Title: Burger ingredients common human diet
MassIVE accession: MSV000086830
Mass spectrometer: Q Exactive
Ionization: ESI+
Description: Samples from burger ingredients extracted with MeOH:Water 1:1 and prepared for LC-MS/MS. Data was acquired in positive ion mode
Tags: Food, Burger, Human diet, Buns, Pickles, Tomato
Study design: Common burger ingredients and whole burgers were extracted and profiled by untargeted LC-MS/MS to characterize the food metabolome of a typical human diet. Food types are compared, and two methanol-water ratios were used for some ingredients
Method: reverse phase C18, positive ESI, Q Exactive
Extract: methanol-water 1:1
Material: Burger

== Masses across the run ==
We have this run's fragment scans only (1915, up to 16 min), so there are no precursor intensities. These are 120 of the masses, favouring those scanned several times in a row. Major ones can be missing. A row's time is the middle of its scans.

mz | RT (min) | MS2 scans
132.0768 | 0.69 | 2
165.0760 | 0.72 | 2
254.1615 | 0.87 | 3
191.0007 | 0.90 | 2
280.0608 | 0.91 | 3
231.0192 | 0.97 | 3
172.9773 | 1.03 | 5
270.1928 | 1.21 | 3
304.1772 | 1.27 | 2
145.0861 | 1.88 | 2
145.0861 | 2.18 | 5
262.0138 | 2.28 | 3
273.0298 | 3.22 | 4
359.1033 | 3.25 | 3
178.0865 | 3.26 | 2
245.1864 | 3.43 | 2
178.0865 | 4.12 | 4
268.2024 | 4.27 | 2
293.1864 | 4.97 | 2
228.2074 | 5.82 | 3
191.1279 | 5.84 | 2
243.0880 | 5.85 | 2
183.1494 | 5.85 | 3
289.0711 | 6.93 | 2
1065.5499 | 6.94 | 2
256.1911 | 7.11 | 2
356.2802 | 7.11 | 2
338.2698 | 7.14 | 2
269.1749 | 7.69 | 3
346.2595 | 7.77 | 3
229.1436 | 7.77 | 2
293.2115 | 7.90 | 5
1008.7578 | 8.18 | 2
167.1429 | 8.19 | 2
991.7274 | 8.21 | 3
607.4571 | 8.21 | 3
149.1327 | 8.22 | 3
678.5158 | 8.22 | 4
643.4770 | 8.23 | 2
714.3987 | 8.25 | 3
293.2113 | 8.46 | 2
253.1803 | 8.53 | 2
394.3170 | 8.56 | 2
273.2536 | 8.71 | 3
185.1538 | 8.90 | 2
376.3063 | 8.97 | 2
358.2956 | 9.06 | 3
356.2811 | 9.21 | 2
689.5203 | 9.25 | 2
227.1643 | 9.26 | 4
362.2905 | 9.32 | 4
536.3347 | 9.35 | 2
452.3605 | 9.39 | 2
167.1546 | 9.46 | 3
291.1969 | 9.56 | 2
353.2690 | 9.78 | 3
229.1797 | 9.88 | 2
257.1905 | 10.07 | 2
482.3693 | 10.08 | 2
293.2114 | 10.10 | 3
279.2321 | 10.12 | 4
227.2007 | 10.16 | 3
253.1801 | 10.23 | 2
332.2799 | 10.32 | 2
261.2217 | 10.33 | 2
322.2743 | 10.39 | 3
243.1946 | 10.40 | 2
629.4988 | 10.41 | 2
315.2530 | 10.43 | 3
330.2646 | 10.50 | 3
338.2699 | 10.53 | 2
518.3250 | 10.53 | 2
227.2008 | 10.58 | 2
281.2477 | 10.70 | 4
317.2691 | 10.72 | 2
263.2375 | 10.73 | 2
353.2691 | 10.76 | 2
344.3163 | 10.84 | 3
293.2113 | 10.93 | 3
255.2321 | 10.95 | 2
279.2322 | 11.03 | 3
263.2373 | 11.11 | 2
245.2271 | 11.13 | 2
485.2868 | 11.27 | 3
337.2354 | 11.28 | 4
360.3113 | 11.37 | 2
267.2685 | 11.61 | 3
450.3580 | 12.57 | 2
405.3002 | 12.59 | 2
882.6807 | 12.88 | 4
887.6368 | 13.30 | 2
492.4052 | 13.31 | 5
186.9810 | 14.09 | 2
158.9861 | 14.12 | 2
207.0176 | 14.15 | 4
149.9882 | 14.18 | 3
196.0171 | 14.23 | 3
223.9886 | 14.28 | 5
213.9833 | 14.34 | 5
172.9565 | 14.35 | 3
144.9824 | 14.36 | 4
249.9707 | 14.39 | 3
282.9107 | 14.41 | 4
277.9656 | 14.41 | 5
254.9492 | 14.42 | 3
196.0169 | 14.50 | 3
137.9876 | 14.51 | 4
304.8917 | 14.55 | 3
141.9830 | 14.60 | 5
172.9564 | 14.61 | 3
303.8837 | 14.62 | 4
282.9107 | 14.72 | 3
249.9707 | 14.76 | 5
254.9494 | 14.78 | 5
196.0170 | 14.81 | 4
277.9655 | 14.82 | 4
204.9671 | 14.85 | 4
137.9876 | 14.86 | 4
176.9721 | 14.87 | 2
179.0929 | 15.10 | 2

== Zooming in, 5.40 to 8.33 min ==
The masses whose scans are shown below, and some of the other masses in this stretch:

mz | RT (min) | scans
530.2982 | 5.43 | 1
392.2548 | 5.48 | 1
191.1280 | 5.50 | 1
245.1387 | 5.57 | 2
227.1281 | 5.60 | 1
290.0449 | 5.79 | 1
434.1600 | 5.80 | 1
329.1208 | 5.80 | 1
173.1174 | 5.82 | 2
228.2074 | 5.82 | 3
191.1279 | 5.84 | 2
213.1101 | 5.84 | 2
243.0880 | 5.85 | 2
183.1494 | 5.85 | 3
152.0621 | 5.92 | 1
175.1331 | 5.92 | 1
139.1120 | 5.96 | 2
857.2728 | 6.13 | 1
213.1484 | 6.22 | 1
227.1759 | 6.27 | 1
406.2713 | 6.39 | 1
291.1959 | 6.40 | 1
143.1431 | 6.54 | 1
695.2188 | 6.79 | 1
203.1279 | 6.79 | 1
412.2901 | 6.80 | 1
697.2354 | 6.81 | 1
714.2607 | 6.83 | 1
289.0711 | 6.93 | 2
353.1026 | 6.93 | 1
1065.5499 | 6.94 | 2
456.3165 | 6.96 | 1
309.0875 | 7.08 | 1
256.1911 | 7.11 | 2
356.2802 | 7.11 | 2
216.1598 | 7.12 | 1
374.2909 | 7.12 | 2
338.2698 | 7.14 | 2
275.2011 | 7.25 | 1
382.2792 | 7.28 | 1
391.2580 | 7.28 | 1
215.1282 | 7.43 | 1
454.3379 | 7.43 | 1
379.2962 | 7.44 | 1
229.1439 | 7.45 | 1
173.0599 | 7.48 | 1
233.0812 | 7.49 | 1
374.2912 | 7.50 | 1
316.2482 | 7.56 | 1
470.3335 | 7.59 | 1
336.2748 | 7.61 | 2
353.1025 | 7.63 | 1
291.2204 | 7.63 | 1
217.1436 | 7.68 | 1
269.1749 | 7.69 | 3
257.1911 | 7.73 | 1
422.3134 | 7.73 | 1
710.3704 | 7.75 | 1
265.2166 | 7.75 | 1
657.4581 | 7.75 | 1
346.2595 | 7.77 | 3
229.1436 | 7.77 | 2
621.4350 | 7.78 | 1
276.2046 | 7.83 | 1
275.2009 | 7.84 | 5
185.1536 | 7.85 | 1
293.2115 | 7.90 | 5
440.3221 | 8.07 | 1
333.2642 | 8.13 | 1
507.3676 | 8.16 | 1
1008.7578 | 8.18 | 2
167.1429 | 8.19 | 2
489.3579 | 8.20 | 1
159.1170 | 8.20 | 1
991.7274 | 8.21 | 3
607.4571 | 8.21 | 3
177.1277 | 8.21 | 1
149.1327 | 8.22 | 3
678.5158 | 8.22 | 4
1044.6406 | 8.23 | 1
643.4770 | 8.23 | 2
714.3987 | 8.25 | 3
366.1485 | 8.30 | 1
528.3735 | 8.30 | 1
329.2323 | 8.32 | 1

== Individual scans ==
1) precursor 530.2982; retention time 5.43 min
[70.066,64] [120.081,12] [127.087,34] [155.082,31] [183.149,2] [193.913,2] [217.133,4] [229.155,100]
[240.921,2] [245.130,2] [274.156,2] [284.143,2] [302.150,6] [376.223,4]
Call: Fragment formulas: 302.150 C16H20N3O3+, 229.155 C11H21N2O3+, 155.082 C7H11N2O2+, 127.087 C6H11N2O+, 120.081 C8H10N+, 70.066 C4H8N+. C27H40N5O6+; most likely C27H39N5O6 as [M+H]+. No structure assigned. Estimated probability 0.99. Class: Polypeptides.
Ranked candidates for C27H39N5O6 [M+H]+: CCC(C)C(NC(=O)C1CCCN1C(=O)C(Cc1ccccc1)NC(=O)C1CCCN1C(=O)CN)C(=O)O 49%; CC(C)CC(NC(=O)C1CCCN1C(=O)C(Cc1ccccc1)NC(=O)C1CCCN1C(=O)CN)C(=O)O 21%; not listed 30%

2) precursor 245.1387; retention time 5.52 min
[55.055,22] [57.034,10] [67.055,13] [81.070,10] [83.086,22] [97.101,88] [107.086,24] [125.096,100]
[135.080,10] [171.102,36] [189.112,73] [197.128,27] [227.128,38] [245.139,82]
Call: Peaks explained: 125.096 C8H13O+, 97.101 C7H13+. The ion is C12H21O5+. Estimated probability 1.00.

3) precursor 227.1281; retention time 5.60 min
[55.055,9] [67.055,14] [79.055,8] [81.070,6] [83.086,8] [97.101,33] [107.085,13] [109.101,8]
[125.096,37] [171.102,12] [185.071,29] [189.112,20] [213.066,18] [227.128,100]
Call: Fragment formulas: 125.096 C8H13O+, 97.101 C7H13+. The ion is C12H19O4+. Estimated probability 0.98.
Ranked candidates for C12H18O4 [M+H]+: C#CCOC(=O)CCCCCCCC(=O)O (in silico) 7%; not listed 93%

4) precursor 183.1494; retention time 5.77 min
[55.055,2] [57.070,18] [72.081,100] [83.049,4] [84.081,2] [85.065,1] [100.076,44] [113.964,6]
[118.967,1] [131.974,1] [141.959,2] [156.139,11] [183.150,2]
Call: Assigned ions: 156.139 C9H18NO+, 100.076 C5H10NO+, 72.081 C4H10N+, 57.070 C4H9+. The ion is C10H19N2O+. Estimated probability 1.00.

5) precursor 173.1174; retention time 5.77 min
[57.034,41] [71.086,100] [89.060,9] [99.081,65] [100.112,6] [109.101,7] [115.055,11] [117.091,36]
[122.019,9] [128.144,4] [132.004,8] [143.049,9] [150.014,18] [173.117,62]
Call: Fragment formulas: 117.091 C6H13O2+, 109.101 C8H13+, 99.081 C6H11O+, 89.060 C4H9O2+, 71.086 C5H11+, 57.034 C3H5O+. The ion is C9H17O3+. Estimated probability 1.00.
Ranked candidates: [(2R)-2,3-dihydroxypropyl] hexanoate, CCCCCC(=O)OCC(O)CO as [M+H-H2O]+ 28%; oxiran-2-ylmethyl hexanoate, CCCCCC(=O)OCC1CO1 as [M+H]+ 7%; not listed 65%

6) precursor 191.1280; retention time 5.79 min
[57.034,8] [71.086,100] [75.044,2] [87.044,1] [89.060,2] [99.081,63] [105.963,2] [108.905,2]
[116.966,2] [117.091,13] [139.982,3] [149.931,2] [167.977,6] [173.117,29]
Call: Fragments: 173.117 C9H17O3+, 117.091 C6H13O2+, 99.081 C6H11O+, 71.086 C5H11+. C9H19O4+; most likely C9H18O4 as [M+H]+. No structure assigned. Estimated probability 0.99.
Ranked candidates for C9H18O4 [M+H]+: [(2R)-2,3-dihydroxypropyl] hexanoate, CCCCCC(=O)OCC(O)CO 49%; not listed 51%

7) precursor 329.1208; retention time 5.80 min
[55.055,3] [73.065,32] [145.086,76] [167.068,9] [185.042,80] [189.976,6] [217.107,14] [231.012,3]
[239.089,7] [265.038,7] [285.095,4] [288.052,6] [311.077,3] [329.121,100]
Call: Assigned product ions: 185.042 C6H10NaO5+, 145.086 C7H13O3+, 73.065 C4H9O+. C13H22NaO8+; most likely C13H22O8 as [M+Na]+. No structure assigned. Estimated probability 0.91.

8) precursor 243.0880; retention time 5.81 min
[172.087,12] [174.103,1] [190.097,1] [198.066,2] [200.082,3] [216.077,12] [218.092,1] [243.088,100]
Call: Peaks explained: 216.077 C11H10N3O2+, 200.082 C11H10N3O+, 198.066 C11H8N3O+, 172.087 C10H10N3+. Putatively lumichrome (C12H10N4O2, [M+H]+): Cc1cc2nc3nc(O)nc(O)c3nc2cc1C

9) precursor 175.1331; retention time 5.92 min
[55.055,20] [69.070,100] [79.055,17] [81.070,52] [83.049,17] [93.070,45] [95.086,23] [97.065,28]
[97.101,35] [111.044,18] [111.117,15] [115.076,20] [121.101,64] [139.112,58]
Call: Assigned product ions: 139.112 C9H15O+, 121.101 C9H13+, 81.070 C6H9+, 69.070 C5H9+. C9H19O3+; most likely C9H18O3 as [M+H]+. No structure assigned. Estimated probability 0.97.
Ranked candidates for C9H18O3 [M+H]+: 9-Hydroxynonanoic acid, O=C(O)CCCCCCCCO 11%; Nonanoic acid, 3-hydroxy-, (S)-, CCCCCCC(O)CC(=O)O 4%; not listed 85%

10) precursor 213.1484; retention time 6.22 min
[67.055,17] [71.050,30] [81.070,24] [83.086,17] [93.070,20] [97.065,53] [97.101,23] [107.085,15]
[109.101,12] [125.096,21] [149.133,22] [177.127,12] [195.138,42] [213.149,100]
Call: Peaks explained: 195.138 C12H19O2+, 149.133 C11H17+, 97.101 C7H13+, 97.065 C6H9O+, 81.070 C6H9+, 71.050 C4H7O+. The ion is C12H21O3+. Estimated probability 1.00.

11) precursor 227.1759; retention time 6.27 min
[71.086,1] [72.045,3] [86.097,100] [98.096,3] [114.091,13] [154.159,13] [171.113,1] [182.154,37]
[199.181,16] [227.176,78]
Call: Fragments: 199.181 C11H23N2O+, 182.154 C11H20NO+, 154.159 C10H20N+, 114.091 C6H12NO+, 86.097 C5H12N+. The ion is C12H23N2O2+. Estimated probability 1.00. Class: Carboxylic acids and derivatives.

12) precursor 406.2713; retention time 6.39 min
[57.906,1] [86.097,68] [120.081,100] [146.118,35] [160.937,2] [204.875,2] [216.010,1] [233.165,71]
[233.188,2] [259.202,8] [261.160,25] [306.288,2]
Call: Assigned product ions: 233.165 C14H21N2O+, 120.081 C8H10N+. C22H36N3O4+; most likely C22H35N3O4 as [M+H]+. No structure assigned. Estimated probability 0.99.

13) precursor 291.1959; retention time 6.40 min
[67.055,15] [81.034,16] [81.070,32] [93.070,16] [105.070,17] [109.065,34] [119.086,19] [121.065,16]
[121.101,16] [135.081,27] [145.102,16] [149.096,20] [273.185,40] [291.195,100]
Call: Fragment formulas: 273.185 C18H25O2+, 135.081 C9H11O+, 109.065 C7H9O+, 81.070 C6H9+. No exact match. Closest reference: FA 18:2;O3 ([M+H-2H2O]+ 293.2111), shifted by -2.0157 (-H2). (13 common, 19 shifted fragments) That gives C18H27O3+. The link is tentative.

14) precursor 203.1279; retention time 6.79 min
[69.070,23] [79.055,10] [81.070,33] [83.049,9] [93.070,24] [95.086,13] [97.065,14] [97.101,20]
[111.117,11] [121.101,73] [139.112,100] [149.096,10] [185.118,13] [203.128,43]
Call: Fragments: 139.112 C9H15O+, 121.101 C9H13+, 81.070 C6H9+. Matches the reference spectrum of Sebacic acid. Formula C10H18O4, ion [M+H]+, structure O=C(O)CCCCCCCCC(=O)O. Regioisomers cannot be ruled out by MS2.

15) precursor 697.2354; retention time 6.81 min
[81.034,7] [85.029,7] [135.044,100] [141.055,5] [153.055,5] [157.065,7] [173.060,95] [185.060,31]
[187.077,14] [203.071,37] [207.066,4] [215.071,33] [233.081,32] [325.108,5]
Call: Fragment formulas: 203.071 C12H11O3+, 173.060 C11H9O2+, 135.044 C8H7O2+. The ion is C32H41O17+. Estimated probability 0.98.

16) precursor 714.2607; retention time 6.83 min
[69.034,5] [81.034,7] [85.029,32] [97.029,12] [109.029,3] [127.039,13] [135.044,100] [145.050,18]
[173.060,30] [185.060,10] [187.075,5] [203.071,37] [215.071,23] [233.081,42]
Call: Fragments: 233.081 C13H13O4+, 135.044 C8H7O2+. C32H44NO17+; most likely C32H40O17 as [M+NH4]+. No structure assigned. Estimated probability 0.99.
Ranked candidates for C32H40O17 [M+NH4]+: Sesamolinol 4'-O-b-glucosyl (1->6)-O-b-glucoside, COc1cc(OC2OCC3C(c4ccc5c(c4)OCO5)OCC23)ccc1OC1OC(COC2OC(CO)C(O)C(O)C2O)C(O)C(O)C1O 18%; not listed 82%

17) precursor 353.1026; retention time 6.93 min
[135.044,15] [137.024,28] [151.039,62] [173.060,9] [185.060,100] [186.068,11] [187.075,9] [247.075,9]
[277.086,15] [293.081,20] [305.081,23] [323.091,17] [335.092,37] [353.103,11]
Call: Assigned product ions: 335.092 C20H15O5+, 305.081 C19H13O4+, 293.081 C18H13O4+, 185.060 C12H9O2+, 151.039 C8H7O3+, 137.024 C7H5O3+. The ion is C20H17O6+. Estimated probability 1.00.

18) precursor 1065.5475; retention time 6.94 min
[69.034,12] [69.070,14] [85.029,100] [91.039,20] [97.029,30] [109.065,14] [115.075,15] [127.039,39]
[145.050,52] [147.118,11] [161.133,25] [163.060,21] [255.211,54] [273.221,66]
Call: Fragments: 273.221 C19H29O+, 85.029 C4H5O2+. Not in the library, but it fragments like Shatavarin I (CC(CCC1(O)OC2CC3C4CCC5CC(OC6OC(CO)C(OC7OC(C)C(O)C(O)C7O)C(O)C6OC6OC(CO)C(O)C(O)C6O)CCC5(C)C4CCC3(C)C2C1C)COC1OC(CO)C(O)C(O)C1O) offset by -2.0157 = -H2. (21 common, 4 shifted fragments) Likely C51H84O23, observed as [M+H]+. Treat the relationship as a lead only.

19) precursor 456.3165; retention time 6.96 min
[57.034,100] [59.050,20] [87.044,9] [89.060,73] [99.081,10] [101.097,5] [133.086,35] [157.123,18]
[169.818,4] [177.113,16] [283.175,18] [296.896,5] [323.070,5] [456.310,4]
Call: Assigned ions: 133.086 C6H13O3+, 89.060 C4H9O2+, 59.050 C3H7O+, 57.034 C3H5O+. C21H46NO9+; most likely C21H42O9 as [M+NH4]+. No structure assigned. Estimated probability 0.97.
Ranked candidates for C21H42O9 [M+NH4]+: C=CCOCC(C)OCC(C)OCCOCCOCCOCCOCCOCCO (in silico) 17%; not listed 83%

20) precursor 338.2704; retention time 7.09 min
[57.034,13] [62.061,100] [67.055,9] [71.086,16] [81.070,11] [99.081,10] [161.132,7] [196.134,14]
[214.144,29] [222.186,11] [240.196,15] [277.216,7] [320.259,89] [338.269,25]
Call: Fragment formulas: 320.259 C20H34NO2+, 62.061 C2H8NO+. The ion is C20H36NO3+. Estimated probability 1.00.

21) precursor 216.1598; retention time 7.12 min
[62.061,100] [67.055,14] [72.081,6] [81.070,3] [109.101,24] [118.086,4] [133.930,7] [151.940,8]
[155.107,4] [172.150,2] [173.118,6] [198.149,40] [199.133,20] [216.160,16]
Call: Assigned ions: 199.133 C11H19O3+, 198.149 C11H20NO2+, 109.101 C8H13+, 72.081 C4H10N+, 67.055 C5H7+, 62.061 C2H8NO+. The ion is C11H22NO3+. Possibly formed in the source. Estimated probability 1.00.

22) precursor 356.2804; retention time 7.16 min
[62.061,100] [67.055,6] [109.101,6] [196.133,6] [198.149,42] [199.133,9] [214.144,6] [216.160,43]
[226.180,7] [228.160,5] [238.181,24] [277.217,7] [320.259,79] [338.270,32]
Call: Fragment formulas: 320.259 C20H34NO2+, 216.160 C11H22NO3+, 62.061 C2H8NO+. C20H38NO4+; most likely C20H37NO4 as [M+H]+. No structure assigned. Estimated probability 0.91. Class: Organonitrogen compounds.

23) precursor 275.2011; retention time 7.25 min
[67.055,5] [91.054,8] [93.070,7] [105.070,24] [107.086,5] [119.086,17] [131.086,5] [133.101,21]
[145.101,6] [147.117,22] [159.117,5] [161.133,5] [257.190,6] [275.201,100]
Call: Fragments: 147.117 C11H15+, 133.101 C10H13+, 119.086 C9H11+, 105.070 C8H9+. The ion is C18H27O2+. Estimated probability 1.00.

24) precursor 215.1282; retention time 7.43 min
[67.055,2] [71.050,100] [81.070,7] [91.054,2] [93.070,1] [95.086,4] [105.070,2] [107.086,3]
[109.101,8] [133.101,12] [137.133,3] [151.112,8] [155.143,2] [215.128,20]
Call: Fragment formulas: 151.112 C10H15O+, 133.101 C10H13+, 71.050 C4H7O+. C11H19O4+; most likely C11H18O4 as [M+H]+. No structure assigned. Estimated probability 0.77.

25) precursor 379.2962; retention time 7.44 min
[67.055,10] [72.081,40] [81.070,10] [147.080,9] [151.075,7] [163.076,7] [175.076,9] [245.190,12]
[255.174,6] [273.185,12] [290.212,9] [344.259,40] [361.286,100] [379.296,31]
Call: Peaks explained: 361.286 C22H37N2O2+, 344.259 C22H34NO2+, 245.190 C17H25O+, 72.081 C4H10N+. C22H39N2O3+; most likely C22H38N2O3 as [M+H]+. No structure assigned. Estimated probability 0.89.

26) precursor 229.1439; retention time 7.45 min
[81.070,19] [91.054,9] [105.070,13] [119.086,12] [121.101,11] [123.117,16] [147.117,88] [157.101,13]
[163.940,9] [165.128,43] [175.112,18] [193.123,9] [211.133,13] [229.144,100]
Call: Fragments: 165.128 C11H17O+, 147.117 C11H15+, 81.070 C6H9+. [M+H]+ of C12H20O4. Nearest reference: FA 12:2;O2; the fit is partial. The places of the oxygens and of any double bond are not determined.

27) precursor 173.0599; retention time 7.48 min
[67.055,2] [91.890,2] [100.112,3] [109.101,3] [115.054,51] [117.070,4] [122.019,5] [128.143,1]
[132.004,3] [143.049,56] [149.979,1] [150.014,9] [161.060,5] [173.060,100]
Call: Peaks explained: 143.049 C10H7O+, 117.070 C9H9+, 115.054 C9H7+. The ion is C11H9O2+. Estimated probability 1.00.

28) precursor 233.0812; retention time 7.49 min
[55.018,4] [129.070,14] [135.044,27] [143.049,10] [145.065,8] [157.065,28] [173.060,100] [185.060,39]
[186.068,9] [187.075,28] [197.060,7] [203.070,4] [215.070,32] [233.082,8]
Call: Fragments: 215.070 C13H11O3+, 185.060 C12H9O2+, 173.060 C11H9O2+. The ion is C13H13O4+. Estimated probability 1.00. Class: Benzodioxoles.

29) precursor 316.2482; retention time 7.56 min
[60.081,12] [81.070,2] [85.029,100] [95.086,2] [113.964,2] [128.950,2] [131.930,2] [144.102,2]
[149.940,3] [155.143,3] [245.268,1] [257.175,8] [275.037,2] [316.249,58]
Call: Assigned ions: 85.029 C4H5O2+, 60.081 C3H10N+. [M+H]+ of CAR 10:0, C17H33NO4; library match, given at the level the spectrum supports. The spectrum gives chain length, not branching or attachment site.

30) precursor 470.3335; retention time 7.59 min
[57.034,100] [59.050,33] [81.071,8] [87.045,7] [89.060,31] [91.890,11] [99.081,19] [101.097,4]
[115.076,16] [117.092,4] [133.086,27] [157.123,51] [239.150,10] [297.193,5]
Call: Peaks explained: 157.123 C9H17O2+, 89.060 C4H9O2+, 59.050 C3H7O+, 57.034 C3H5O+. C22H48NO9+; most likely C22H44O9 as [M+NH4]+. No structure assigned. Estimated probability 0.96.
Ranked candidates for C22H44O9 [M+NH4]+: C=CCOCC(C)OCC(C)OCC(C)OCCOCCOCCOCCOCCO (in silico) 20%; not listed 80%

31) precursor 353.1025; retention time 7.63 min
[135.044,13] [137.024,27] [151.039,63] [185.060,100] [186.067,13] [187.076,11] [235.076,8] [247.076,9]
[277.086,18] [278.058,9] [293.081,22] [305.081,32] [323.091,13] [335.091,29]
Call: Fragment formulas: 335.091 C20H15O5+, 305.081 C19H13O4+, 293.081 C18H13O4+, 277.086 C18H13O3+, 185.060 C12H9O2+, 151.039 C8H7O3+. Level 3: related to the [M+H-H2O]+ ion of Sesamin, c1cc2c(cc1C1OCC3C(c4ccc5c(c4)OCO5)OCC13)OCO2, with +O (+15.9949 Da). 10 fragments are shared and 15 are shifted. That gives C20H17O6+. The formula is firmer than the structure.

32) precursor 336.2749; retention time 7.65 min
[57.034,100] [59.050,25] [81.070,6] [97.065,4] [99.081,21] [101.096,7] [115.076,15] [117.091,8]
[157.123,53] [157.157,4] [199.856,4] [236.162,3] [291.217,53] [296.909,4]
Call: Peaks explained: 291.217 C15H31O5+, 57.034 C3H5O+. The ion is C17H38NO5+. Estimated probability 0.95. Class: Organooxygen compounds.

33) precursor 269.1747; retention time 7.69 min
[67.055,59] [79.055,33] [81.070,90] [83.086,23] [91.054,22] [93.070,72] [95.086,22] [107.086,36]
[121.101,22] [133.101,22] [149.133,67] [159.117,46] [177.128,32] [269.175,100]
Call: Assigned ions: 149.133 C11H17+, 93.070 C7H9+, 81.070 C6H9+. The ion is C15H25O4+. Estimated probability 1.00.

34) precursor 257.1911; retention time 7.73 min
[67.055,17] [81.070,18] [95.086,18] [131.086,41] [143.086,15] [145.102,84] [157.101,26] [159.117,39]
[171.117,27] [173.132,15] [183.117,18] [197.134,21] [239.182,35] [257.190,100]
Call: Assigned ions: 159.117 C12H15+, 145.102 C11H13+, 131.086 C10H11+. The ion is C18H25O+. Estimated probability 1.00.

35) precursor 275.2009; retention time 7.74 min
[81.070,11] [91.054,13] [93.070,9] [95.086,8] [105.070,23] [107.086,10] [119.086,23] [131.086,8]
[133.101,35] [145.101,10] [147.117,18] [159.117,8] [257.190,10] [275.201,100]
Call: Assigned ions: 147.117 C11H15+, 133.101 C10H13+, 119.086 C9H11+, 105.070 C8H9+. The ion is C18H27O2+. Possibly formed in the source. Estimated probability 1.00.

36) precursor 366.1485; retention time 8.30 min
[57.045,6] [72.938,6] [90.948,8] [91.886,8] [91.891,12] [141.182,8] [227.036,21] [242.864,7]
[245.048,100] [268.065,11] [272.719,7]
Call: By mass alone: 57.045 C2H5N2+. Candidate ion formulas, none certain: C25H20NO2+ 0.10. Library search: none.

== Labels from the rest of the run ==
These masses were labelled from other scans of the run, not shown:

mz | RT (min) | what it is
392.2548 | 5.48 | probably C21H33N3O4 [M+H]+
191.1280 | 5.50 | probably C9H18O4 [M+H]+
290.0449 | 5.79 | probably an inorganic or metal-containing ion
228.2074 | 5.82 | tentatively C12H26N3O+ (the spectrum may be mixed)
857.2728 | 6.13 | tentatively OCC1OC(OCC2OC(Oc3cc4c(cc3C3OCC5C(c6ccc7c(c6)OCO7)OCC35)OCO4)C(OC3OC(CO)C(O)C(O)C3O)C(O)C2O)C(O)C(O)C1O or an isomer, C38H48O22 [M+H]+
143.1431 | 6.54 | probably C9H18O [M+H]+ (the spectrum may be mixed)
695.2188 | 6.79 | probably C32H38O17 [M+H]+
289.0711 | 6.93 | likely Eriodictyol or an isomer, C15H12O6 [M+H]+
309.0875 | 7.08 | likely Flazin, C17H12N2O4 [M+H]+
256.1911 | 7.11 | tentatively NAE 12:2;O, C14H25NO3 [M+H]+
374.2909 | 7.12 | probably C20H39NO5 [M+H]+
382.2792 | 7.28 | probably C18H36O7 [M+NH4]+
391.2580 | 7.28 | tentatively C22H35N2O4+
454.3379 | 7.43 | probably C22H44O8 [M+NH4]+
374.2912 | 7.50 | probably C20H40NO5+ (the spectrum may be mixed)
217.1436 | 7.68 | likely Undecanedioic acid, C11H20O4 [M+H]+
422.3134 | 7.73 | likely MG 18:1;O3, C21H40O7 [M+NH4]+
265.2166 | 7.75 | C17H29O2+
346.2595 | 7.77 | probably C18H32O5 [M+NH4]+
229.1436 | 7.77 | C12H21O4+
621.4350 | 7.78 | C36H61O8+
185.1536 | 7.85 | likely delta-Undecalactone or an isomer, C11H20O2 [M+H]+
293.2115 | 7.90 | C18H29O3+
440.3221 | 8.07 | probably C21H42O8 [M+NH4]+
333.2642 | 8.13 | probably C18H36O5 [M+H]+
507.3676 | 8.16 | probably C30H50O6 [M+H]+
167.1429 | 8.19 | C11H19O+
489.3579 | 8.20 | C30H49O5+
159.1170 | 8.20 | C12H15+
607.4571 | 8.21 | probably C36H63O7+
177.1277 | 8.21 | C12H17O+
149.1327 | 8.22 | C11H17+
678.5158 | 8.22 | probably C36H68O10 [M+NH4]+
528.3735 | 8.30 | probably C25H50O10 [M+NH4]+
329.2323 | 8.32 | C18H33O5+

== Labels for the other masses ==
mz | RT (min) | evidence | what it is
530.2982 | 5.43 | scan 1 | probably C27H39N5O6 [M+H]+
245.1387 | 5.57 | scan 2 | C12H21O5+
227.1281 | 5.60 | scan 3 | C12H19O4+
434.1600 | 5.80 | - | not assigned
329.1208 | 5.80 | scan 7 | probably C13H22O8 [M+Na]+
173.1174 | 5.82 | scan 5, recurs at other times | C9H17O3+ (perhaps background, or a peak's tail)
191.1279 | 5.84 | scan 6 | probably C9H18O4 [M+H]+
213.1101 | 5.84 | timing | probably [M+Na]+ of the molecule that gives 191.1279 (C9H18O4)
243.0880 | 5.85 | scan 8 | putatively lumichrome, C12H10N4O2 [M+H]+
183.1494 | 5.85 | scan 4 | C10H19N2O+
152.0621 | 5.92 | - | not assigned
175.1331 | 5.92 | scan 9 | probably C9H18O3 [M+H]+
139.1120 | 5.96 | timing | probably [M+H-2H2O]+ of the molecule that gives 175.1331 (C9H18O3)
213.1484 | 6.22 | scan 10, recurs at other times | C12H21O3+ (perhaps background, or a peak's tail)
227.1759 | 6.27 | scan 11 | C12H23N2O2+
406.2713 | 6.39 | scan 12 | probably C22H35N3O4 [M+H]+
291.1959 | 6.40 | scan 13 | C18H27O3+
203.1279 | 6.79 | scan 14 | putatively Sebacic acid, C10H18O4 [M+H]+
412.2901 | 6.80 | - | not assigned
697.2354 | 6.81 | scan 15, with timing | probably [M+H]+ of the molecule that gives 714.2607 (C32H40O17)
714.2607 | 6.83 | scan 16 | probably C32H40O17 [M+NH4]+
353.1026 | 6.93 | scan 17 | C20H17O6+
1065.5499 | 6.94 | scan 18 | probably C51H84O23 [M+H]+
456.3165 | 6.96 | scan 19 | probably C21H42O9 [M+NH4]+
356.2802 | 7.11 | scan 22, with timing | probably [M+H-H2O]+ of the molecule that gives 374.2909 (C20H39NO5)
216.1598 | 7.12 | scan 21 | C11H22NO3+
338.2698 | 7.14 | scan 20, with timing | probably [M+H-2H2O]+ of the molecule that gives 374.2909 (C20H39NO5)
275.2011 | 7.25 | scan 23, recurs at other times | C18H27O2+ (perhaps background, or a peak's tail)
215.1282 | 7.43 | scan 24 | probably C11H18O4 [M+H]+
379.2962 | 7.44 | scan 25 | probably C22H38N2O3 [M+H]+
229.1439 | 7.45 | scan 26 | tentatively FA 12:2;O2 or an isomer, C12H20O4 [M+H]+
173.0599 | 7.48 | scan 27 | C11H9O2+
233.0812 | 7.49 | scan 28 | C13H13O4+
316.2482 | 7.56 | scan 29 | putatively CAR 10:0, C17H33NO4 [M+H]+
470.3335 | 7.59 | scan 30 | probably C22H44O9 [M+NH4]+
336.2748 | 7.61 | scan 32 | C17H38NO5+
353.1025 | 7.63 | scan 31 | C20H17O6+
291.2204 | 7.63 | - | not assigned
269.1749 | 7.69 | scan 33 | C15H25O4+
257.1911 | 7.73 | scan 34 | C18H25O+
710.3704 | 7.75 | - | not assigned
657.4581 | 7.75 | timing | probably [2M+H]+ of the molecule that gives 346.2595 (C18H32O5)
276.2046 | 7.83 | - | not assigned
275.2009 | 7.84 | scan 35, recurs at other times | C18H27O2+ (perhaps background, or a peak's tail)
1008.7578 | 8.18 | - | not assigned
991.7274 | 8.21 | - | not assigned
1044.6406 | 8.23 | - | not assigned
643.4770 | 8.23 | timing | probably [M+H-H2O]+ of the molecule that gives 678.5158 (C36H68O10)
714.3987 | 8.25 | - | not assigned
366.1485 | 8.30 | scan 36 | not assigned

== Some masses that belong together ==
- At 5.84 min, 2 masses probably come from one molecule, C9H18O4: 191.1279 [M+H]+ and 213.1101 [M+Na]+.
- At 5.92 min, 2 masses probably come from one molecule, C9H18O3: 175.1331 [M+H]+ and 139.1120 [M+H-2H2O]+.
- At 6.83 min, 2 masses probably come from one molecule, C32H40O17: 714.2607 [M+NH4]+ and 697.2354 [M+H]+.
- At 7.12 min, 3 masses probably come from one molecule, C20H39NO5: 374.2909 [M+H]+, 356.2802 [M+H-H2O]+ and 338.2698 [M+H-2H2O]+.
- At 7.77 min, 2 masses probably come from one molecule, C18H32O5: 346.2595 [M+NH4]+ and 657.4581 [2M+H]+.
- At 8.22 min, 2 masses probably come from one molecule, C36H68O10: 678.5158 [M+NH4]+ and 643.4770 [M+H-H2O]+.